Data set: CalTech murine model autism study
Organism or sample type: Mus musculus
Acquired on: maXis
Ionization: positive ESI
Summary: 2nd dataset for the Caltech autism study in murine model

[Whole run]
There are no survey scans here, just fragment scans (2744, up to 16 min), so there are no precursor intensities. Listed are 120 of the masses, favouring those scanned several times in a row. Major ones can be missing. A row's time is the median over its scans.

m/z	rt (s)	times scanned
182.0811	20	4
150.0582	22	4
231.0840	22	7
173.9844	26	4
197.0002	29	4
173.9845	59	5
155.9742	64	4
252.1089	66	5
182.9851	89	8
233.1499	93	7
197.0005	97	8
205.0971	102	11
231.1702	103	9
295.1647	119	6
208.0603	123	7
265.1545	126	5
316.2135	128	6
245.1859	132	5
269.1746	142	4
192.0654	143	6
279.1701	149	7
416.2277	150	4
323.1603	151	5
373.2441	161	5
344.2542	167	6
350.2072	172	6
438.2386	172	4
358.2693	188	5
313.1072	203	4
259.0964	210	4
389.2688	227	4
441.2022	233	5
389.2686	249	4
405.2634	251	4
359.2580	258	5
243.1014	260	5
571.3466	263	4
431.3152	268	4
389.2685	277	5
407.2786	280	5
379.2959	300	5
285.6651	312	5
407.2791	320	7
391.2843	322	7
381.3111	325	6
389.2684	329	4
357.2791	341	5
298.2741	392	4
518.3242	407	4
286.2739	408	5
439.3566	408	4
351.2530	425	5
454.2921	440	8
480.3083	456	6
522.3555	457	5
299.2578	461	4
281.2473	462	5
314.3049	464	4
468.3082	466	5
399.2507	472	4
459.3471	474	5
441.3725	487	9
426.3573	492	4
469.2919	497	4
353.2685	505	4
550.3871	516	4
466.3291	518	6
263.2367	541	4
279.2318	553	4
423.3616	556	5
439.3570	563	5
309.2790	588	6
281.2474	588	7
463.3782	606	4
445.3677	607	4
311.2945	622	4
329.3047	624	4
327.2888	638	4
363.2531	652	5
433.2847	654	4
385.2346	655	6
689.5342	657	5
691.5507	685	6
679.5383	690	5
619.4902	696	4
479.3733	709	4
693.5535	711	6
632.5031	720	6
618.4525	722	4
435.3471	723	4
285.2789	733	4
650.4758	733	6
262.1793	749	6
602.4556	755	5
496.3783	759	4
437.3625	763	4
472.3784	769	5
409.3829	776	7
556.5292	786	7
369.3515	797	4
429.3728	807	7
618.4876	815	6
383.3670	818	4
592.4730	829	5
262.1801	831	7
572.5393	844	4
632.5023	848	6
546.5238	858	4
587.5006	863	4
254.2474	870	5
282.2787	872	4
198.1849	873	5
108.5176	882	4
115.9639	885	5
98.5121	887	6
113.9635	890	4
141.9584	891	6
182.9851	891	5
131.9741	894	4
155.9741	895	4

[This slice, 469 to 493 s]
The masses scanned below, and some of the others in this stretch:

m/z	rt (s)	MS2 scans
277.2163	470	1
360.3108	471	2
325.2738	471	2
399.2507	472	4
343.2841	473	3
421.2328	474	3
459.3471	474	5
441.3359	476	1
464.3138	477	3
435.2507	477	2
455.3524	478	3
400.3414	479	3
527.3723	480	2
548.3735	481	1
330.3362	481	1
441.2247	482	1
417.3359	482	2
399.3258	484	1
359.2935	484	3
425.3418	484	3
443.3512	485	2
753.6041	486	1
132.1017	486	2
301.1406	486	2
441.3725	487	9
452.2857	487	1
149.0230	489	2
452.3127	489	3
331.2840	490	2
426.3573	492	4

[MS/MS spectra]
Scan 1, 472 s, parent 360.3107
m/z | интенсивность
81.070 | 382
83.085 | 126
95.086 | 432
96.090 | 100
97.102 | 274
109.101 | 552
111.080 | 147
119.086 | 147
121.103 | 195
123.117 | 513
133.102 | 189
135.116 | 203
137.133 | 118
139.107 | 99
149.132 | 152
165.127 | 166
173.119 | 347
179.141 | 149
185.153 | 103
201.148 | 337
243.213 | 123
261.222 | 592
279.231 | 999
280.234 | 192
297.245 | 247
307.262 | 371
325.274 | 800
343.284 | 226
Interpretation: C20H42NO4+; most likely C20H38O4 as [M+NH4]+. No structure assigned. Confidence 0.91. Class: Fatty Acyls.
Peak assignments:
  343.284 = C20H39O4+ loss of NH3
  325.274 = C20H37O3+ loss of H2O + NH3
  307.262 = C20H35O2+ loss of 2 H2O + NH3
  279.231 = C18H31O2+
  261.222 = C18H29O+
  201.148 = C11H21O3+ loss of C9H21NO
  185.153 = C11H21O2+ loss of C9H21NO2
  165.127 = C11H17O+
  149.132 = C11H17+
  137.133 = C10H17+
  135.116 = C10H15+
  123.117 = C9H15+
  119.086 = C9H11+
  111.080 = C7H11O+
  109.101 = C8H13+
  97.102 = C7H13+
  95.086 = C7H11+
  83.085 = C6H11+
  81.070 = C6H9+

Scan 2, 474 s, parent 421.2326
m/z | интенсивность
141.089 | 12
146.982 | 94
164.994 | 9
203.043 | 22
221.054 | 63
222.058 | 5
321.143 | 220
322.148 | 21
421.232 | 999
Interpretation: C18H39NaO7P+; most likely C18H39O7P as [M+Na]+. No structure assigned. Confidence 1.00. Class: Organic phosphoric acids and derivatives.
Peak assignments:
  421.232 = C18H39NaO7P+ (precursor)
  321.143 = C12H27NaO6P+ loss of C6H12O
  221.054 = C6H15NaO5P+
  203.043 = C6H13NaO4P+
  146.982 = C2H5NaO4P+
  141.089 = C6H14NaO2+

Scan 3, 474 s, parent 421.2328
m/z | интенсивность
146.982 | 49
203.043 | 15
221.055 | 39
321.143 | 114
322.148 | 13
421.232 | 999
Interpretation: C18H39NaO7P+; most likely C18H39O7P as [M+Na]+. No structure assigned. Confidence 1.00. Class: Organic phosphoric acids and derivatives.
Peak assignments:
  421.232 = C18H39NaO7P+ (precursor)
  321.143 = C12H27NaO6P+ loss of C6H12O
  221.055 = C6H15NaO5P+
  146.982 = C2H5NaO4P+

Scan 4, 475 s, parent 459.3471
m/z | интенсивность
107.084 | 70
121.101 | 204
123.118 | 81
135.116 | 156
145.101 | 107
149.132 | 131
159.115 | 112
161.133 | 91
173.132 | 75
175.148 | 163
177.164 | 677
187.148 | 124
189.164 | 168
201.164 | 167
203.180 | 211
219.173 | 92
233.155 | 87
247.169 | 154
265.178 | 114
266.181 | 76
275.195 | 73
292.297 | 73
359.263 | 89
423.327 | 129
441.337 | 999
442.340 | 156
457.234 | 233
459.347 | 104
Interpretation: C29H47O4+; most likely C29H46O4 as [M+H]+. No structure assigned. Confidence 0.92.
Peak assignments:
  459.347 = C29H47O4+ (precursor)
  441.337 = C29H45O3+ loss of H2O
  247.169 = C16H23O2+
  203.180 = C15H23+
  201.164 = C15H21+
  189.164 = C14H21+
  187.148 = C14H19+
  177.164 = C13H21+
  175.148 = C13H19+
  173.132 = C13H17+
  161.133 = C12H17+
  149.132 = C11H17+
  145.101 = C11H13+
  135.116 = C10H15+
  121.101 = C9H13+

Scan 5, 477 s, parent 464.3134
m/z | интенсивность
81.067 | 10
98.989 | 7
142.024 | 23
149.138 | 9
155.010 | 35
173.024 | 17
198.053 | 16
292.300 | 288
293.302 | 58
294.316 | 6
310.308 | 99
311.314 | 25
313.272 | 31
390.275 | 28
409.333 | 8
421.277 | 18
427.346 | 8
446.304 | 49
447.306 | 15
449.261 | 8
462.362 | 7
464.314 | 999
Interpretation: A weak lead: LPE O-18:2, C23H46NO6P, [M+H]+. A better scan would help confirm this. Confidence 0.54.
Peak assignments:
  464.314 = C23H47NO6P+ (precursor)
  446.304 = C23H45NO5P+ loss of H2O
  292.300 = C20H38N+ loss of C3H9O6P
  155.010 = C3H8O5P+

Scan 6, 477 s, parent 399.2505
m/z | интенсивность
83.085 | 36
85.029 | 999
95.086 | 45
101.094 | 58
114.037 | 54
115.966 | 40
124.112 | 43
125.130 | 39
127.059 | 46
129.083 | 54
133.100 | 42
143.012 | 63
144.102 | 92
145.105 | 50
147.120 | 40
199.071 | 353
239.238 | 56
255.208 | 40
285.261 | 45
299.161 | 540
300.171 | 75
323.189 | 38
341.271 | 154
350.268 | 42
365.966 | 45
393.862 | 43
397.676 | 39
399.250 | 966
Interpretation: Appears at about the same time as scan 2, and the two masses fit one molecule, C18H39O7P, as [M+Na]+ there and [M+H]+ here. Tentatively Tri(butoxyethyl)phosphate, CCCCOCCOP(=O)(OCCOCCCC)OCCOCCCC (C18H39O7P, [M+H]+). Confidence 0.58. Class: Organic phosphoric acids and derivatives.
Ranked candidates for C18H39O7P [M+H]+:
  Tri(butoxyethyl)phosphate, CCCCOCCOP(=O)(OCCOCCCC)OCCOCCCC, p=0.73
  something else, p=0.27
Peak assignments:
  399.250 = C18H40O7P+ (precursor)
  299.161 = C12H28O6P+ loss of C6H12O
  95.086 = C7H11+
  85.029 = C4H5O2+

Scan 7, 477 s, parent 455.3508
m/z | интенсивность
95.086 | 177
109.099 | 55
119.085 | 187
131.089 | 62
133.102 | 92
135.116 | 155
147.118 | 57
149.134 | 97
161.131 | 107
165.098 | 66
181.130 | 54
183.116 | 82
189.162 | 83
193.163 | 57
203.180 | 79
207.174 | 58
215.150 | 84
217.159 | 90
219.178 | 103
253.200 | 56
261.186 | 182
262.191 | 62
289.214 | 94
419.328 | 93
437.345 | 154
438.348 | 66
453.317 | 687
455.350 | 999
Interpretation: Tentative composition C30H47O3+. A better scan would help confirm this.

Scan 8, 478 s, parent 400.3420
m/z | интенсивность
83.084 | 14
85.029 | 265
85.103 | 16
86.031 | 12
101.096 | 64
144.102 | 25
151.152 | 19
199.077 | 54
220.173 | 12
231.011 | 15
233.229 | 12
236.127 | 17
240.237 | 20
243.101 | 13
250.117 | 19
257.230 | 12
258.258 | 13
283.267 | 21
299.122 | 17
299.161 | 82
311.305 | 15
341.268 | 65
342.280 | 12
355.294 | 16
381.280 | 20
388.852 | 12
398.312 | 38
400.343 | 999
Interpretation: acylcarnitine; CAR 16:0; C23H45NO4; [M+H]+. Branching and the place of the chain on the backbone are not determined.
Peak assignments:
  400.343 = C23H46NO4+ (precursor)
  341.268 = C20H37O4+ loss of C3H9N
  144.102 = C7H14NO2+
  101.096 = C6H13O+
  85.029 = C4H5O2+

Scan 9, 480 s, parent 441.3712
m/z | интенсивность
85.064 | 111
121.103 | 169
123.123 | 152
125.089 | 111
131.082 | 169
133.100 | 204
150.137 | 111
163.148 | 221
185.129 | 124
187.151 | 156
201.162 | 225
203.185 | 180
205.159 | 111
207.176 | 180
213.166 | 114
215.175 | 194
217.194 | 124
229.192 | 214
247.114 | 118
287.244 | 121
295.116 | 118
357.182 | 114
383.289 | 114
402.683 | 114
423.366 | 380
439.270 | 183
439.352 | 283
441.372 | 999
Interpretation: The ion is C30H49O2+. A better scan would help confirm this.

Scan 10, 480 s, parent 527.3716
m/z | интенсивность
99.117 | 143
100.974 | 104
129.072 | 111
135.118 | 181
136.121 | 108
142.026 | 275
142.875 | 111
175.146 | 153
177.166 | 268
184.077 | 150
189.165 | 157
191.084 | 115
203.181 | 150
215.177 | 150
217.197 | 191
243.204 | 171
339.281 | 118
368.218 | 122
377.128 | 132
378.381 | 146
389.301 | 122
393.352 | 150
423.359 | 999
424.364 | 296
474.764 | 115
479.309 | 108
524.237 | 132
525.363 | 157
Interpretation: Tentative composition C33H51O5+. A better scan would help confirm this. Some main peaks are unassigned, so the spectrum may be mixed.

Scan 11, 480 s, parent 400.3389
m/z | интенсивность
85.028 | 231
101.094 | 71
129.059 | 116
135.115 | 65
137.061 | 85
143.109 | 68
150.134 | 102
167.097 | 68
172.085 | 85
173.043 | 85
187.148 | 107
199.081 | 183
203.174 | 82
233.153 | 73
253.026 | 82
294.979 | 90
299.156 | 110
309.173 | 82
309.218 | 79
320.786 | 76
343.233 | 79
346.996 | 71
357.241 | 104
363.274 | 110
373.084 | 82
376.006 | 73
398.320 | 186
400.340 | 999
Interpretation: Low-mass fragments fit 85.028 C4H5O2+. Formula: undetermined. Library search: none.

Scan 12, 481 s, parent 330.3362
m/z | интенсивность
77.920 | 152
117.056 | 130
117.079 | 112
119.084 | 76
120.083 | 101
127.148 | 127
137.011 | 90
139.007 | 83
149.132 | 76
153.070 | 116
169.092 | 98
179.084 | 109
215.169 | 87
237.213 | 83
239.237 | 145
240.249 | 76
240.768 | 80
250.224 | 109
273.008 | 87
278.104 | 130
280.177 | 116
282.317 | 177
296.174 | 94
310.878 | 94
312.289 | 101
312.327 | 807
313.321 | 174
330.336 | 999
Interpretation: The ion is C20H44NO2+.

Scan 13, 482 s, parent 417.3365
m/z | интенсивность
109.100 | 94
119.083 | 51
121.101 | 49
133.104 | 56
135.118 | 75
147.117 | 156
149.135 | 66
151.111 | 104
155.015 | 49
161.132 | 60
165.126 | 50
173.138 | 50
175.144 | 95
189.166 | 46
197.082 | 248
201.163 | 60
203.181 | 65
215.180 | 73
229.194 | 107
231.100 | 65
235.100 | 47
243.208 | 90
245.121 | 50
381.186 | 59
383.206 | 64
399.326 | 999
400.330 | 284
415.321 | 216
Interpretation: The ion is C27H45O3+. Confidence 1.00. Class: Steroids and steroid derivatives.
Ranked candidates for C27H44O3 [M+H]+:
  Calcitriol, C=C1C(=CC=C2CCCC3(C)C2CCC3C(C)CCCC(C)(C)O)CC(O)CC1O, p=0.33
  Secalciferol, C=C1CCC(O)CC1=CC=C1CCCC2(C)C1CCC2C(C)CCC(O)C(C)(C)O, p=0.21
  3-hydroxy-5-cholestenoic acid, CC(CCCC(C)C1CCC2C3CC=C4CC(O)CCC4(C)C3CCC12C)C(=O)O, p=0.06
  something else, p=0.40
Peak assignments:
  399.326 = C27H43O2+ loss of H2O
  229.194 = C17H25+ loss of C10H20O3
  215.180 = C16H23+
  201.163 = C15H21+
  161.132 = C12H17+
  151.111 = C10H15O+
  147.117 = C11H15+
  121.101 = C9H13+

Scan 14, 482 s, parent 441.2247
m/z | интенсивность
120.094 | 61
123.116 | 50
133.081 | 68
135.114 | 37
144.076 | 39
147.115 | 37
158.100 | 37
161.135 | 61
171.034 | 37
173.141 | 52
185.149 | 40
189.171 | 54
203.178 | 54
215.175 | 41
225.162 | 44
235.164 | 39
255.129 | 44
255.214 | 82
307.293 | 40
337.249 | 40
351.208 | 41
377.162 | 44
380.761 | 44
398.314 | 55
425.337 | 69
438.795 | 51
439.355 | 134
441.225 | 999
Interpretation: Tentative composition C24H34NaO6+.

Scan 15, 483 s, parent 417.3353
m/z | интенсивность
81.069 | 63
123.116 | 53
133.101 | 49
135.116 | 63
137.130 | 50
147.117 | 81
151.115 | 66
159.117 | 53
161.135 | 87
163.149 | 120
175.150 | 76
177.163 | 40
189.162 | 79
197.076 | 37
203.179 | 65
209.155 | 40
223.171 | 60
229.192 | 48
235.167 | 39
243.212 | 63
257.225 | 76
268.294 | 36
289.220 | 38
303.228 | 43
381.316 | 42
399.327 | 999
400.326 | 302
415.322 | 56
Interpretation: The ion is C27H45O3+.

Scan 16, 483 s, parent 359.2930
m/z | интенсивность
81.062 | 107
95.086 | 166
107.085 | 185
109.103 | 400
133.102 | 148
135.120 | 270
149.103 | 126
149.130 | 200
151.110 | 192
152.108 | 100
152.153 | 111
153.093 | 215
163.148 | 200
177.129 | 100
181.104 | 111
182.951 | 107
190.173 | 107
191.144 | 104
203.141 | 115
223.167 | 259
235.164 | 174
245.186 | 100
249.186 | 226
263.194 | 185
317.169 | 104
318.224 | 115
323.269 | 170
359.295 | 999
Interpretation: Tentative composition C24H39O2+. A better scan would help confirm this.

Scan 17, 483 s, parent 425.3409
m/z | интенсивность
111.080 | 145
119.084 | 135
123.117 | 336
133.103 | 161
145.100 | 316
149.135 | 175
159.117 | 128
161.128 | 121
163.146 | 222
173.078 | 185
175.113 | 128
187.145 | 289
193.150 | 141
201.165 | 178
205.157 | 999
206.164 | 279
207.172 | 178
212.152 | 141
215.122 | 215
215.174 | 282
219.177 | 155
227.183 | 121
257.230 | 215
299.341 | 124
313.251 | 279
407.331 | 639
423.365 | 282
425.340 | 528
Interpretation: The ion is C29H45O2+.

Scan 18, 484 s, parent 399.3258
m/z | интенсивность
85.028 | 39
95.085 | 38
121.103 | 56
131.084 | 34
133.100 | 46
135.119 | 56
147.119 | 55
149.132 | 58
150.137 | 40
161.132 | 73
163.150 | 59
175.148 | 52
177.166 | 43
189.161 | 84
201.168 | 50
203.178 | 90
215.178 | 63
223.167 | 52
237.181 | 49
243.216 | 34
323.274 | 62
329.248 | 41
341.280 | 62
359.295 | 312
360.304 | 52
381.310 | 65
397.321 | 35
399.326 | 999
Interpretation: The ion is C27H43O2+.

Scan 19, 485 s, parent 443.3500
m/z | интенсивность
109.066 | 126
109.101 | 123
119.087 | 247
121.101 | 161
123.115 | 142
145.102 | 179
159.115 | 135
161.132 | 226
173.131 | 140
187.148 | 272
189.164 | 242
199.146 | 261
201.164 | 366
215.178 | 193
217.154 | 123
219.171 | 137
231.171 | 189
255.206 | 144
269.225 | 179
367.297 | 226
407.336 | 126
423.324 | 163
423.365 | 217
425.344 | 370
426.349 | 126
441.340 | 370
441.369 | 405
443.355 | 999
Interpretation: Low-mass fragments fit 161.132 C12H17+, 145.102 C11H13+, 121.101 C9H13+, 109.101 C8H13+. Formula: undetermined. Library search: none.

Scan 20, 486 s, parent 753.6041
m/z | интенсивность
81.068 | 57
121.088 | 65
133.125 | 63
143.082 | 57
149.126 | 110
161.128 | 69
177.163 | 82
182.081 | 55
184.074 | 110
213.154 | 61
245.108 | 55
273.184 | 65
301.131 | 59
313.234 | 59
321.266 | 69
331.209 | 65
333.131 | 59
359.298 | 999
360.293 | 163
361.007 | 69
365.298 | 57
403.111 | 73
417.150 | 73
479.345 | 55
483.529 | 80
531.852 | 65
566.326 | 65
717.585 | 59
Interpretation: Tentative composition C48H81O6+. A better scan would help confirm this. Some main peaks are unassigned, so the spectrum may be mixed.

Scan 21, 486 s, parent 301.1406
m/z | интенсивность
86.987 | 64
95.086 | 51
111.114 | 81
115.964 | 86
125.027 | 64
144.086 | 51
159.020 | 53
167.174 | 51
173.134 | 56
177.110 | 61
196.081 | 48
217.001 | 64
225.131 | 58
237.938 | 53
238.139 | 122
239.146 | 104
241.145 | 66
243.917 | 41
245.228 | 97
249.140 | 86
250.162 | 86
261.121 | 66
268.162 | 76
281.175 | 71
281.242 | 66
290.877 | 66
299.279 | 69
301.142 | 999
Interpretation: Tentative composition C16H22NaO4+. A better scan would help confirm this.

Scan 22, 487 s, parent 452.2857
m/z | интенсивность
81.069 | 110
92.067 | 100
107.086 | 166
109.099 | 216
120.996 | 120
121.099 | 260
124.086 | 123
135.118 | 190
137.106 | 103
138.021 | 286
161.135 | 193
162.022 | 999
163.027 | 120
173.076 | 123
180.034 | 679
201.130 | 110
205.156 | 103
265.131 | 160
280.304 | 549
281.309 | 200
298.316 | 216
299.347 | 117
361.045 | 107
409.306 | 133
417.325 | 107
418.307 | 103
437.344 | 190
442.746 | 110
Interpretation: Low-mass fragments fit 124.086 C6H10N3+, 81.069 C6H9+. Formula: undetermined. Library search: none.

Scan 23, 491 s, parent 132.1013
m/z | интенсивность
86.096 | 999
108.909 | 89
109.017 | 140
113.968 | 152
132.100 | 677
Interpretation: C6H14NO2+; most likely C6H13NO2 as [M+H]+. No structure assigned. Confidence 0.73. Class: Carboxylic acids and derivatives.
Ranked candidates for C6H13NO2 [M+H]+:
  Isoleucine, CCC(C)C(N)C(=O)O, p=0.11
  something else, p=0.89
Peak assignments:
  132.100 = C6H14NO2+ (precursor)
  86.096 = C5H12N+ loss of CH2O2

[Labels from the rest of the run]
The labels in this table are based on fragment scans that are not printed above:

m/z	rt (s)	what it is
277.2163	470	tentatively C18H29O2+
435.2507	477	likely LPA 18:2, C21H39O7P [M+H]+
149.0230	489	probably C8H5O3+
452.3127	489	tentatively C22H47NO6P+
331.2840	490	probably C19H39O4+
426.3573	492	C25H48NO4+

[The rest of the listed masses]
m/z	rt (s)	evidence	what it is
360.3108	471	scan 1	probably C20H38O4 [M+NH4]+
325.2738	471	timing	probably [M+H-H2O]+ of the molecule that gives 360.3108 (C20H38O4)
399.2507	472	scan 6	tentatively Tri(butoxyethyl)phosphate, C18H39O7P [M+H]+, usually a lab contaminant
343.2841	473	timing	probably [M+H]+ of the molecule that gives 360.3108 (C20H38O4)
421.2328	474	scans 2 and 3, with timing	probably [M+Na]+ of the molecule that gives 399.2507 (tentatively Tri(butoxyethyl)phosphate), usually a lab contaminant
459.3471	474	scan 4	probably C29H46O4 [M+H]+
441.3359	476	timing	probably [M+H-H2O]+ of the molecule that gives 459.3471 (C29H46O4)
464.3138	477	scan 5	tentatively LPE O-18:2, C23H46NO6P [M+H]+
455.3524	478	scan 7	tentatively C30H47O3+
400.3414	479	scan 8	CAR 16:0, C23H45NO4 [M+H]+
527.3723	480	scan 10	tentatively C33H51O5+ (the spectrum may be mixed)
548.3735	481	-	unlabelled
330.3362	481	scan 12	probably C20H44NO2+
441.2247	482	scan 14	tentatively C24H34NaO6+
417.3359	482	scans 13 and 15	C27H45O3+
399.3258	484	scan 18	probably C27H43O2+
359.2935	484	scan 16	tentatively C24H39O2+
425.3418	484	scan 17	probably C29H45O2+
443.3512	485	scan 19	unlabelled
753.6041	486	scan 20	tentatively C48H81O6+ (the spectrum may be mixed)
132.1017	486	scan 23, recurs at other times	probably C6H13NO2 [M+H]+ (perhaps background, or a peak's tail)
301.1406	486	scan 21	tentatively C16H22NaO4+
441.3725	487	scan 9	probably C30H49O2+
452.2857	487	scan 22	unlabelled

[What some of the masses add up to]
- At 471 s, 3 masses probably come from one molecule, C20H38O4: 360.3108 [M+NH4]+, 343.2841 [M+H]+ and 325.2738 [M+H-H2O]+.
- At 472 s, 2 masses probably come from one molecule, tentatively Tri(butoxyethyl)phosphate (C18H39O7P), usually a lab contaminant: 399.2507 [M+H]+ and 421.2328 [M+Na]+.
- At 474 s, 2 masses probably come from one molecule, C29H46O4: 459.3471 [M+H]+ and 441.3359 [M+H-H2O]+.